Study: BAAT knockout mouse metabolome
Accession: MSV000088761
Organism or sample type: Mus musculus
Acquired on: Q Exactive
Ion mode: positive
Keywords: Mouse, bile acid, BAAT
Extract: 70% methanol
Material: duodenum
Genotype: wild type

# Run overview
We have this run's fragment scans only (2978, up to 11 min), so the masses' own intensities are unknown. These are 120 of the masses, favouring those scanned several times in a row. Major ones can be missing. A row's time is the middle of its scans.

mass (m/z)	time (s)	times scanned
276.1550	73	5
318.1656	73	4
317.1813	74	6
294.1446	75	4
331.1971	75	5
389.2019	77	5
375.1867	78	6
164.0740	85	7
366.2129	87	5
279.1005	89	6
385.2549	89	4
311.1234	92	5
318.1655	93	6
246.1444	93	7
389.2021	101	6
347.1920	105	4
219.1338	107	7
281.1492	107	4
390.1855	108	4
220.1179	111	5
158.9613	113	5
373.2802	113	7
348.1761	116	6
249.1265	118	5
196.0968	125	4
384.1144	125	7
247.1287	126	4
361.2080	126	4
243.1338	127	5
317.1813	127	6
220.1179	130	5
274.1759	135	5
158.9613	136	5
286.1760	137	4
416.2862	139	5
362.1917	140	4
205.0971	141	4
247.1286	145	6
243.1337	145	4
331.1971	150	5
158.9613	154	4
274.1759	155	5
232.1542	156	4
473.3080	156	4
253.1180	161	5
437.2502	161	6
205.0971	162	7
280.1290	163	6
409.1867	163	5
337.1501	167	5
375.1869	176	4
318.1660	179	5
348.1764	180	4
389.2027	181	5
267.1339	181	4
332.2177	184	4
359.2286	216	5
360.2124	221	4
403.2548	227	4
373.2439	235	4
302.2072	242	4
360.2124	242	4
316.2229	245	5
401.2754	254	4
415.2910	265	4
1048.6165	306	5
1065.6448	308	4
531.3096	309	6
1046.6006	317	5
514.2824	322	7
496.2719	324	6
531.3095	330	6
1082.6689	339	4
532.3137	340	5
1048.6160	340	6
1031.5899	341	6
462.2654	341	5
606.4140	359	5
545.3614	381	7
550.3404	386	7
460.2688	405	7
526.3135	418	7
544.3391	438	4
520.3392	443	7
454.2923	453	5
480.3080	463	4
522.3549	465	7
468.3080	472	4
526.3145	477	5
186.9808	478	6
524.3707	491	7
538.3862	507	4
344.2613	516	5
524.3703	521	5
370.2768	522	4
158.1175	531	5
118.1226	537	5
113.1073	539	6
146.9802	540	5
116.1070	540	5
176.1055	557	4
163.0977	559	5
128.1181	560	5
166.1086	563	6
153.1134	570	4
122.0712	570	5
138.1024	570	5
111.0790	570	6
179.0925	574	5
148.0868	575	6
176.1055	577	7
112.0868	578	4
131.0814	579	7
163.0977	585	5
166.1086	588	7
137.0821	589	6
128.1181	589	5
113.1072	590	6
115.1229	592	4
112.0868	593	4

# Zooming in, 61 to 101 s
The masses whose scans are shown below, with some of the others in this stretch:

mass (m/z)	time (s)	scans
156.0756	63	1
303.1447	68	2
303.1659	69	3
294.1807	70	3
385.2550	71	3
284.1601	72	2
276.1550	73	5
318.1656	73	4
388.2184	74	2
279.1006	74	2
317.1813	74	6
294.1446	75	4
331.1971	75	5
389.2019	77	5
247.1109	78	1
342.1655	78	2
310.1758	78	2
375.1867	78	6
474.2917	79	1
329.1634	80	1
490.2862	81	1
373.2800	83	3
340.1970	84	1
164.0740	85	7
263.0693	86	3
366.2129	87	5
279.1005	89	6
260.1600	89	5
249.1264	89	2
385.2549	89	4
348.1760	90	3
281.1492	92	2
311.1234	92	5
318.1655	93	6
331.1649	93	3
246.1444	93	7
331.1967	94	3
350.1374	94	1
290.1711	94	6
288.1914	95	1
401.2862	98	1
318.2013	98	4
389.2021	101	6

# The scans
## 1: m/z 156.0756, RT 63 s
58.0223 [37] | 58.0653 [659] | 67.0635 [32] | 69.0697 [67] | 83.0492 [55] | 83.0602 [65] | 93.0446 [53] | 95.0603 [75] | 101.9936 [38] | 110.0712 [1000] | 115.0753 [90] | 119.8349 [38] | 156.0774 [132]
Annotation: Neutral losses: CH2O2 to 110.0712. Fragments with one fitting formula: 110.0712 C5H8N3+, 95.0603 C5H7N2+, 93.0446 C5H5N2+, 83.0602 C4H7N2+, 83.0492 C5H7O+, 58.0653 C3H8N+. Often a marker: 110.0712 (histidine immonium); isomers are possible. No formula scored well. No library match.

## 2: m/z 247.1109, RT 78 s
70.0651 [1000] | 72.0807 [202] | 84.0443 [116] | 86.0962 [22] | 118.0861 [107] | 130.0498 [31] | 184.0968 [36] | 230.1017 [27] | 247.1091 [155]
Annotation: [M+H]+ of C10H18N2O3S; probably Prolyl-Methionine, CSCCC(NC(=O)C1CCCN1)C(=O)O or a near isomer. Likely class: Carboxylic acids and derivatives.
Assigned peaks: m/z 70.0651 C4H8N+; m/z 72.0807 C4H10N+; m/z 84.0443 C4H6NO+; m/z 118.0861 C5H12NO2+; m/z 247.1091 C10H19N2O3S+ precursor

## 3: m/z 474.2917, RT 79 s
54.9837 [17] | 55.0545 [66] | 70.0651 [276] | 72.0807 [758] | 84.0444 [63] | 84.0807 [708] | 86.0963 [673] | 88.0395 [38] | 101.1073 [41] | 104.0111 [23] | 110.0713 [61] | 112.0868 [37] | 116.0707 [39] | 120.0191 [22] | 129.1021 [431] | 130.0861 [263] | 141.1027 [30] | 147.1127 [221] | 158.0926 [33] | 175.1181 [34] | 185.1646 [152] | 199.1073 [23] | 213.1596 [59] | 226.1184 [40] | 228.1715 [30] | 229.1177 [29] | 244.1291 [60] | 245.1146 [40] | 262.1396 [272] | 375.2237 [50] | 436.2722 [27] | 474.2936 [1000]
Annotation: Likely formula C21H39N5O7 ([M+H]+, ion C21H40N5O7+).
Ranked candidates for C21H39N5O7 [M+H]+: CC(C)CC(N)C(=O)NC(C(=O)NC(CC(=O)O)C(=O)NC(CCCCN)C(=O)O)C(C)C (in silico): 8%; CC(C)CC(NC(=O)C(N)C(C)C)C(=O)NC(CC(=O)O)C(=O)NC(CCCCN)C(=O)O (in silico): 5%; other: 87%
Assigned peaks: m/z 55.0545 C4H7+; m/z 70.0651 C4H8N+; m/z 72.0807 C4H10N+; m/z 84.0444 C4H6NO+; m/z 84.0807 C5H10N+; m/z 86.0963 C5H12N+; m/z 88.0395 C3H6NO2+; m/z 101.1073 C5H13N2+; m/z 110.0713 C5H8N3+; m/z 112.0868 C5H10N3+; m/z 116.0707 C5H10NO2+; m/z 129.1021 C6H13N2O+; m/z 130.0861 C6H12NO2+; m/z 147.1127 C6H15N2O2+; m/z 158.0926 C6H12N3O2+; m/z 175.1181 C6H15N4O2+; m/z 185.1646 C10H21N2O+; m/z 213.1596 C11H21N2O2+; m/z 226.1184 C10H16N3O3+; m/z 244.1291 C10H18N3O4+; m/z 262.1396 C10H20N3O5+; m/z 375.2237 C16H31N4O6+; m/z 474.2936 C21H40N5O7+ precursor

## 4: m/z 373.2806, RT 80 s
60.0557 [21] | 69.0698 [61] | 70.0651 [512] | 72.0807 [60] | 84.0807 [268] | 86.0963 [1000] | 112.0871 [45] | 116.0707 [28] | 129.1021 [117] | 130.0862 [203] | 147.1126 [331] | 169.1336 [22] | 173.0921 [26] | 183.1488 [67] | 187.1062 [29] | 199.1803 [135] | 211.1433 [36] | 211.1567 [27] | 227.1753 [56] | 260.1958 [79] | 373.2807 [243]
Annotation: Tentative: isoleucylisoleucyllysine (C18H36N4O4, [M+H]+), O=C(O)C(CCCCN)NC(=O)C(NC(=O)C(N)C(C)CC)C(C)CC, or a close isomer. Belongs to Polypeptides.
Assigned peaks: m/z 70.0651 C4H8N+; m/z 72.0807 C4H10N+; m/z 84.0807 C5H10N+; m/z 86.0963 C5H12N+; m/z 116.0707 C5H10NO2+; m/z 129.1021 C6H13N2O+; m/z 130.0862 C6H12NO2+; m/z 147.1126 C6H15N2O2+; m/z 199.1803 C11H23N2O+; m/z 227.1753 C12H23N2O2+; m/z 260.1958 C12H26N3O3+; m/z 373.2807 C18H37N4O4+ precursor

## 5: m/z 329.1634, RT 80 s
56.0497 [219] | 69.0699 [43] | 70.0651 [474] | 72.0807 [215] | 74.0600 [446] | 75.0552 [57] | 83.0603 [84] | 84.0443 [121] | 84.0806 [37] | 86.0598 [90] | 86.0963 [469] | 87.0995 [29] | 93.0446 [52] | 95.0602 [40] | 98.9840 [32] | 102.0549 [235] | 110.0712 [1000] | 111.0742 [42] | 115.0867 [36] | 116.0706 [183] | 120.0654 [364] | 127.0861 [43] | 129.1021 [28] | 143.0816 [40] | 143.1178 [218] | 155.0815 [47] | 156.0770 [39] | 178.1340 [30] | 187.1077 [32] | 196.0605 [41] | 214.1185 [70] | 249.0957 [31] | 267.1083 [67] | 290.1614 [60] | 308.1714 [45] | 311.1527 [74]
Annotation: Candidate ion formulas, none certain: C14H25N4O3S+, score 0.81. If right, neutral C14H24N4O3S, [M+H]+. Assuming C14H25N4O3S+: assigned product ions: 311.1527 C14H23N4O2S+, 214.1185 C9H16N3O3+, 155.0815 C7H11N2O2+, 143.1178 C7H15N2O+, 143.0816 C6H11N2O2+, 127.0861 C6H11N2O+, 120.0654 C4H10NO3+, 116.0706 C5H10NO2+, 110.0712 C5H8N3+, 102.0549 C4H8NO2+, 95.0602 C5H7N2+, 93.0446 C5H5N2+, 86.0963 C5H12N+, 86.0598 C4H8NO+, 84.0443 C4H6NO+, 83.0603 C4H7N2+, 75.0552 C2H7N2O+, 74.0600 C3H8NO+, 72.0807 C4H10N+, 70.0651 C4H8N+, 69.0699 C5H9+, 56.0497 C3H6N+. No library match.

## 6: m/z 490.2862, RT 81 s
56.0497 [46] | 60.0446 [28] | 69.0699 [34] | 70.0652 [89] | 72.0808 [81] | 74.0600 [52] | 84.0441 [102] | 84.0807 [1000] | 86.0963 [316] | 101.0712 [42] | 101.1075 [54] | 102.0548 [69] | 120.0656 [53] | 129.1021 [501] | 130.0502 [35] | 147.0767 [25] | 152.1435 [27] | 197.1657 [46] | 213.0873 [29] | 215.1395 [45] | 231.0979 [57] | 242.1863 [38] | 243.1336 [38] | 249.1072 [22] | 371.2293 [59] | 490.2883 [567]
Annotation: Likely formula C21H39N5O8 ([M+H]+, ion C21H40N5O8+).
Assigned peaks: m/z 56.0497 C3H6N+; m/z 70.0652 C4H8N+; m/z 72.0808 C4H10N+; m/z 74.0600 C3H8NO+; m/z 84.0441 C4H6NO+; m/z 84.0807 C5H10N+; m/z 86.0963 C5H12N+; m/z 101.0712 C4H9N2O+; m/z 101.1075 C5H13N2+; m/z 102.0548 C4H8NO2+; m/z 120.0656 C4H10NO3+; m/z 129.1021 C6H13N2O+; m/z 215.1395 C10H19N2O3+; m/z 231.0979 C9H15N2O5+; m/z 371.2293 C17H31N4O5+; m/z 490.2883 C21H40N5O8+ precursor

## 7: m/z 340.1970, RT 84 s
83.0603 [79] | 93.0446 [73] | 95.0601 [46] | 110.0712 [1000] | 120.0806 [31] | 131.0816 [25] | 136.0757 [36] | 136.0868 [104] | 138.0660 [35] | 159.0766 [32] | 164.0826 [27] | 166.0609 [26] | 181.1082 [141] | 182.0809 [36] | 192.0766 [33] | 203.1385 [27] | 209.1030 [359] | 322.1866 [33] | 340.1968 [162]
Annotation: Tentatively CC(C)CC(N)C(=O)NC(Cc1cnc[nH]1)C(=O)NC(C)C(=O)O or a related isomer (C15H25N5O4, [M+H]+). Likely class: Polypeptides.
Assigned peaks: m/z 83.0603 C4H7N2+; m/z 93.0446 C5H5N2+; m/z 95.0601 C5H7N2+; m/z 110.0712 C5H8N3+; m/z 136.0868 C7H10N3+; m/z 181.1082 C8H13N4O+; m/z 209.1030 C9H13N4O2+; m/z 340.1968 C15H26N5O4+ precursor

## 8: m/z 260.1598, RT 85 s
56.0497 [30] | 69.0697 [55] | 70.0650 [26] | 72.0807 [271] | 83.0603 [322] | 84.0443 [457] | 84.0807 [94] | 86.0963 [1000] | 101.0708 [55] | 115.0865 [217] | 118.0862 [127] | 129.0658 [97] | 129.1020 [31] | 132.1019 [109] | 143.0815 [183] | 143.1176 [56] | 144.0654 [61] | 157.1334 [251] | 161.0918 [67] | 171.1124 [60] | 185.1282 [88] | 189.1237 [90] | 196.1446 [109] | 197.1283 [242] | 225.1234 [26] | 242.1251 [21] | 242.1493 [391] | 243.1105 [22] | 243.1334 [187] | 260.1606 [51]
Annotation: Likely formula C11H21N3O4 ([M+H]+, ion C11H22N3O4+). Likely class: Carboxylic acids and derivatives.
Ranked candidates for C11H21N3O4 [M+H]+: Gln-Ile, CCC(C)C(NC(=O)C(N)CCC(N)=O)C(=O)O: 13%; Gln-Leu, CC(C)CC(NC(=O)C(N)CCC(N)=O)C(=O)O: 4%; other: 83%
Assigned peaks: m/z 69.0697 C5H9+; m/z 72.0807 C4H10N+; m/z 83.0603 C4H7N2+; m/z 84.0443 C4H6NO+; m/z 84.0807 C5H10N+; m/z 86.0963 C5H12N+; m/z 101.0708 C4H9N2O+; m/z 115.0865 C5H11N2O+; m/z 118.0862 C5H12NO2+; m/z 129.0658 C5H9N2O2+; m/z 132.1019 C6H14NO2+; m/z 143.0815 C6H11N2O2+; m/z 143.1176 C7H15N2O+; m/z 144.0654 C6H10NO3+; m/z 157.1334 C8H17N2O+; m/z 161.0918 C6H13N2O3+; m/z 171.1124 C8H15N2O2+; m/z 185.1282 C9H17N2O2+; m/z 189.1237 C8H17N2O3+; m/z 196.1446 C10H18N3O+; m/z 197.1283 C10H17N2O2+; m/z 242.1493 C11H20N3O3+; m/z 243.1334 C11H19N2O4+; m/z 260.1606 C11H22N3O4+ precursor

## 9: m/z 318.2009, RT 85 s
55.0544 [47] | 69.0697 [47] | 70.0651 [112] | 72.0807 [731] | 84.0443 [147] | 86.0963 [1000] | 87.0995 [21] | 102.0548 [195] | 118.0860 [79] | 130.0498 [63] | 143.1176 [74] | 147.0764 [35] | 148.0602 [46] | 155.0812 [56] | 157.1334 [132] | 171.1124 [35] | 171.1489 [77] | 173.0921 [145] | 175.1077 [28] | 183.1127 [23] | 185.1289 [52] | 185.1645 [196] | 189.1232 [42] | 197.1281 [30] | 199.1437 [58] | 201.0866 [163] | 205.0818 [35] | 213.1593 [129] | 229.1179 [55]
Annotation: Likely formula C14H27N3O5 ([M+H]+, ion C14H28N3O5+). Likely class: Polypeptides.
Assigned peaks: m/z 55.0544 C4H7+; m/z 69.0697 C5H9+; m/z 70.0651 C4H8N+; m/z 72.0807 C4H10N+; m/z 84.0443 C4H6NO+; m/z 86.0963 C5H12N+; m/z 102.0548 C4H8NO2+; m/z 118.0860 C5H12NO2+; m/z 130.0498 C5H8NO3+; m/z 143.1176 C7H15N2O+; m/z 148.0602 C5H10NO4+; m/z 155.0812 C7H11N2O2+; m/z 157.1334 C8H17N2O+; m/z 171.1489 C9H19N2O+; m/z 173.0921 C7H13N2O3+; m/z 185.1289 C9H17N2O2+; m/z 185.1645 C10H21N2O+; m/z 189.1232 C8H17N2O3+; m/z 199.1437 C10H19N2O2+; m/z 201.0866 C8H13N2O4+; m/z 213.1593 C11H21N2O2+; m/z 229.1179 C10H17N2O4+

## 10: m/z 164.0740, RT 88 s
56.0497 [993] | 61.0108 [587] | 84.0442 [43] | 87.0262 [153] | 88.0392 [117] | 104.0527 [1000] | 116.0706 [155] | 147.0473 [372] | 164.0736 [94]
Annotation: Methionine methyl ester, C6H13NO2S, [M+H]+, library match (level 2). SMILES COC(=O)C(N)CCSC. Compound class: Organic acids and derivatives / Carboxylic acids and derivatives.
Assigned peaks: m/z 56.0497 C3H6N+; m/z 61.0108 C2H5S+; m/z 84.0442 C4H6NO+; m/z 87.0262 C4H7S+; m/z 88.0392 C3H6NO2+; m/z 104.0527 C4H10NS+; m/z 116.0706 C5H10NO2+; m/z 147.0473 C6H11O2S+; m/z 164.0736 C6H14NO2S+ precursor

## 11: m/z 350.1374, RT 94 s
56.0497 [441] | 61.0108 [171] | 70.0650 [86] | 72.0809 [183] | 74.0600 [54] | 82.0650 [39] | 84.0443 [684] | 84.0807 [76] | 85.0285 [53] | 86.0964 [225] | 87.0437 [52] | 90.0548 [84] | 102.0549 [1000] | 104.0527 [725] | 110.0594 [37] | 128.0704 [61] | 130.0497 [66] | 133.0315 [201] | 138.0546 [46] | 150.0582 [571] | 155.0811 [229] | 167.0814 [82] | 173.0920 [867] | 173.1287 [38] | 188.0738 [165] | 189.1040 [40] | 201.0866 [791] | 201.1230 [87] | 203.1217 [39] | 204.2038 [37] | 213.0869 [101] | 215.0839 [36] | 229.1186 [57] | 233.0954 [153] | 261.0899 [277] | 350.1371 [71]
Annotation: Tentatively Glu-Ala-Met, CSCCC(NC(=O)C(C)NC(=O)C(N)CCC(=O)O)C(=O)O or a related isomer (C13H23N3O6S, [M+H]+).
Assigned peaks: m/z 56.0497 C3H6N+; m/z 61.0108 C2H5S+; m/z 70.0650 C4H8N+; m/z 72.0809 C4H10N+; m/z 74.0600 C3H8NO+; m/z 84.0443 C4H6NO+; m/z 84.0807 C5H10N+; m/z 85.0285 C4H5O2+; m/z 86.0964 C5H12N+; m/z 87.0437 C4H7O2+; m/z 90.0548 C3H8NO2+; m/z 102.0549 C4H8NO2+; m/z 104.0527 C4H10NS+; m/z 128.0704 C6H10NO2+; m/z 130.0497 C5H8NO3+; m/z 133.0315 C5H9O2S+; m/z 138.0546 C7H8NO2+; m/z 150.0582 C5H12NO2S+; m/z 155.0811 C7H11N2O2+; m/z 167.0814 C8H11N2O2+; m/z 173.0920 C7H13N2O3+; m/z 188.0738 C8H14NO2S+; m/z 201.0866 C8H13N2O4+; m/z 201.1230 C9H17N2O3+; m/z 213.0869 C9H13N2O4+; m/z 229.1186 C10H17N2O4+; m/z 233.0954 C9H17N2O3S+; m/z 261.0899 C10H17N2O4S+; m/z 350.1371 C13H24N3O6S+ precursor

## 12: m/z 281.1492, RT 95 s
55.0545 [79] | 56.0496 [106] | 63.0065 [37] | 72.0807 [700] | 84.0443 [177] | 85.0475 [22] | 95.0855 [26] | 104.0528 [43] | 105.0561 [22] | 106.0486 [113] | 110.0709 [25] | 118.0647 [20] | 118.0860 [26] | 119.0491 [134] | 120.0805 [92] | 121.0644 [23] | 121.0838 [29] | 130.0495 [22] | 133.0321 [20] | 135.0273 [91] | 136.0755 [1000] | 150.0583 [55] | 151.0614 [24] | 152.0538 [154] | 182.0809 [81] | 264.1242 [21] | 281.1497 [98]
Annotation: Tentatively Val-Tyr, CC(C)C(N)C(=O)NC(Cc1ccc(O)cc1)C(=O)O or a related isomer (C14H20N2O4, [M+H]+). Likely class: Carboxylic acids and derivatives.
Ranked candidates for C14H20N2O4 [M+H]+: Val-Tyr, CC(C)C(N)C(=O)NC(Cc1ccc(O)cc1)C(=O)O: 21%; Tyrosyl-Valine, CC(C)C(NC(=O)C(N)Cc1ccc(O)cc1)C(=O)O: 5%; other: 74%
Assigned peaks: m/z 55.0545 C4H7+; m/z 56.0496 C3H6N+; m/z 72.0807 C4H10N+; m/z 84.0443 C4H6NO+; m/z 119.0491 C8H7O+; m/z 120.0805 C8H10N+; m/z 136.0755 C8H10NO+; m/z 182.0809 C9H12NO3+; m/z 281.1497 C14H21N2O4+ precursor

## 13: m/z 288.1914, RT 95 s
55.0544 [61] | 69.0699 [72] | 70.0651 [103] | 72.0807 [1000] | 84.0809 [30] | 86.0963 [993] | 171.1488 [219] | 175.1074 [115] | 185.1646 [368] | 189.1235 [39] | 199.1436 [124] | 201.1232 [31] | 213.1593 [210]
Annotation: Likely formula C13H25N3O4 ([M+H]+, ion C13H26N3O4+). Likely class: Polypeptides.
Ranked candidates for C13H25N3O4 [M+H]+: Ile-Val-Gly, CCC(C)C(N)C(=O)NC(C(=O)NCC(=O)O)C(C)C: 43%; Val-Ile-Gly, CCC(C)C(NC(=O)C(N)C(C)C)C(=O)NCC(=O)O: 4%; other: 53%
Assigned peaks: m/z 55.0544 C4H7+; m/z 69.0699 C5H9+; m/z 70.0651 C4H8N+; m/z 72.0807 C4H10N+; m/z 86.0963 C5H12N+; m/z 171.1488 C9H19N2O+; m/z 175.1074 C7H15N2O3+; m/z 185.1646 C10H21N2O+; m/z 199.1436 C10H19N2O2+; m/z 213.1593 C11H21N2O2+

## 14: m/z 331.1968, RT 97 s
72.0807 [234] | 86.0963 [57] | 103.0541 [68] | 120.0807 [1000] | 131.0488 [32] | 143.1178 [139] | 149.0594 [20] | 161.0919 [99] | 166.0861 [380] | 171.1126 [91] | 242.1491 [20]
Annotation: Tentative composition C14H27N4O5+.
Assigned peaks: m/z 72.0807 C4H10N+; m/z 86.0963 C5H12N+; m/z 103.0541 C8H7+; m/z 120.0807 C8H10N+; m/z 143.1178 C7H15N2O+; m/z 161.0919 C6H13N2O3+; m/z 166.0861 C9H12NO2+; m/z 171.1126 C8H15N2O2+

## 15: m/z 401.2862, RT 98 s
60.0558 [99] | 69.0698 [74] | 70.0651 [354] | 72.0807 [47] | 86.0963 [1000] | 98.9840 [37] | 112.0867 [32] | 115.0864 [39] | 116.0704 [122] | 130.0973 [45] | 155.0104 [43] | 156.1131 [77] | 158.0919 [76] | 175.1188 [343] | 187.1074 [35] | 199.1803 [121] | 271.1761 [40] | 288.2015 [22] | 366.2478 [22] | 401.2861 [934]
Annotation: isoleucylleucylarginine, CCC(C)C(N)C(=O)NC(CC(C)C)C(=O)NC(CCCN=C(N)N)C(=O)O or a close isomer (C18H36N6O4, [M+H]+). Likely class: Polypeptides.
Assigned peaks: m/z 69.0698 C5H9+; m/z 70.0651 C4H8N+; m/z 72.0807 C4H10N+; m/z 86.0963 C5H12N+; m/z 116.0704 C5H10NO2+; m/z 130.0973 C5H12N3O+; m/z 156.1131 C7H14N3O+; m/z 158.0919 C6H12N3O2+; m/z 175.1188 C6H15N4O2+; m/z 199.1803 C11H23N2O+; m/z 401.2861 C18H37N6O4+ precursor

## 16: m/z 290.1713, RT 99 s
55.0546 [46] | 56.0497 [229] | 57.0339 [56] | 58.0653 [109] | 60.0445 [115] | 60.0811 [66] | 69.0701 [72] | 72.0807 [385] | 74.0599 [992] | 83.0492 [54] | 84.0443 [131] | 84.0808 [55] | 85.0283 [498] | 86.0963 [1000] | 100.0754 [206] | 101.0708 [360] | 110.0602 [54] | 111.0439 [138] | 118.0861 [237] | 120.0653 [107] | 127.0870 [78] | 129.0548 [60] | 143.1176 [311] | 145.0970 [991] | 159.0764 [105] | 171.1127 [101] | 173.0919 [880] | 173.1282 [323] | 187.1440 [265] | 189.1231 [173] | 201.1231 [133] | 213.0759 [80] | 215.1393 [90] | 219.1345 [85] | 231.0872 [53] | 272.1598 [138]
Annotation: Likely formula C12H23N3O5 ([M+H]+, ion C12H24N3O5+). Likely class: Carboxylic acids and derivatives.
Ranked candidates for C12H23N3O5 [M+H]+: Thr-Ala-Val, CC(NC(=O)C(N)C(C)O)C(=O)NC(C(=O)O)C(C)C: 30%; Val-Ala-Thr, CC(NC(=O)C(N)C(C)C)C(=O)NC(C(=O)O)C(C)O: 8%; other: 62%
Assigned peaks: m/z 55.0546 C4H7+; m/z 56.0497 C3H6N+; m/z 57.0339 C3H5O+; m/z 58.0653 C3H8N+; m/z 60.0445 C2H6NO+; m/z 60.0811 C3H10N+; m/z 69.0701 C5H9+; m/z 72.0807 C4H10N+; m/z 74.0599 C3H8NO+; m/z 83.0492 C5H7O+; m/z 84.0443 C4H6NO+; m/z 84.0808 C5H10N+; m/z 85.0283 C4H5O2+; m/z 86.0963 C5H12N+; m/z 100.0754 C5H10NO+; m/z 101.0708 C4H9N2O+; m/z 110.0602 C6H8NO+; m/z 111.0439 C6H7O2+; m/z 118.0861 C5H12NO2+; m/z 120.0653 C4H10NO3+; m/z 127.0870 C6H11N2O+; m/z 129.0548 C6H9O3+; m/z 143.1176 C7H15N2O+; m/z 145.0970 C6H13N2O2+; m/z 159.0764 C6H11N2O3+; m/z 171.1127 C8H15N2O2+; m/z 173.0919 C7H13N2O3+; m/z 173.1282 C8H17N2O2+; m/z 187.1440 C9H19N2O2+; m/z 189.1231 C8H17N2O3+; m/z 201.1231 C9H17N2O3+; m/z 215.1393 C10H19N2O3+; m/z 219.1345 C9H19N2O4+; m/z 272.1598 C12H22N3O4+

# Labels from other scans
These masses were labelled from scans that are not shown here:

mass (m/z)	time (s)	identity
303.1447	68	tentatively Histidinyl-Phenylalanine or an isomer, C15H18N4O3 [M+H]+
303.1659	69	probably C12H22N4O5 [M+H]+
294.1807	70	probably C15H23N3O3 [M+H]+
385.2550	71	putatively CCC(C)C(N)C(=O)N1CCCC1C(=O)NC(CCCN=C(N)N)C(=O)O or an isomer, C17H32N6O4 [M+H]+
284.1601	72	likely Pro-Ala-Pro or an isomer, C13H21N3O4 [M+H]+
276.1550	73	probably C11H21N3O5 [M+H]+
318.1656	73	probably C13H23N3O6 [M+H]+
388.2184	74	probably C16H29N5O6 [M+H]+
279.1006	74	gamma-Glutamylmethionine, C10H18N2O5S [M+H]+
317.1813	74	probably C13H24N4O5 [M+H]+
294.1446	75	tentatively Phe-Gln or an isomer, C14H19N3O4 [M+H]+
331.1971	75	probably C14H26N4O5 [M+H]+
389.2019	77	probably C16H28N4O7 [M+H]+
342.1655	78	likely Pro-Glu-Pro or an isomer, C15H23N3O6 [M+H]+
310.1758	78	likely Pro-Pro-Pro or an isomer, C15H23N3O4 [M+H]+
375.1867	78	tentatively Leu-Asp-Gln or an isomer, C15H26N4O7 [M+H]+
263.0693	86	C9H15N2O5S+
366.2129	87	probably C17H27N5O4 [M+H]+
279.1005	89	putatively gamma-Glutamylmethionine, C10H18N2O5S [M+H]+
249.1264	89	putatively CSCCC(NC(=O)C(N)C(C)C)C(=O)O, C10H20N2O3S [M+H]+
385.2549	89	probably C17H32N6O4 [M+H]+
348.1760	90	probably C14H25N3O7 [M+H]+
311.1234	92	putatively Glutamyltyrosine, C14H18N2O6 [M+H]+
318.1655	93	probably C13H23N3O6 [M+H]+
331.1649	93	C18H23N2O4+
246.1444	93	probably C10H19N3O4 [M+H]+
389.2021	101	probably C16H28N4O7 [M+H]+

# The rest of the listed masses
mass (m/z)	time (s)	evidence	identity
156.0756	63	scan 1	unknown
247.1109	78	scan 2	likely Prolyl-Methionine or an isomer, C10H18N2O3S [M+H]+
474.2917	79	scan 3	probably C21H39N5O7 [M+H]+
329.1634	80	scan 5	unknown
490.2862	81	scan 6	probably C21H39N5O8 [M+H]+
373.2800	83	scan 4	tentatively isoleucylisoleucyllysine or an isomer, C18H36N4O4 [M+H]+
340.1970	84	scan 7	tentatively CC(C)CC(N)C(=O)NC(Cc1cnc[nH]1)C(=O)NC(C)C(=O)O or an isomer, C15H25N5O4 [M+H]+
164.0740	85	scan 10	putatively Methionine methyl ester, C6H13NO2S [M+H]+
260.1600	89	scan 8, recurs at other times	probably C11H21N3O4 [M+H]+ (perhaps background, or a peak's tail)
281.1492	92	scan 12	tentatively Val-Tyr or an isomer, C14H20N2O4 [M+H]+
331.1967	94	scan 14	tentatively C14H27N4O5+
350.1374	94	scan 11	tentatively Glu-Ala-Met or an isomer, C13H23N3O6S [M+H]+
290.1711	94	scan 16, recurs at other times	probably C12H23N3O5 [M+H]+ (perhaps background, or a peak's tail)
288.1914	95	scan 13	probably C13H25N3O4 [M+H]+
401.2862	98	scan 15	isoleucylleucylarginine or an isomer, C18H36N6O4 [M+H]+
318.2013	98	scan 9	probably C14H27N3O5 [M+H]+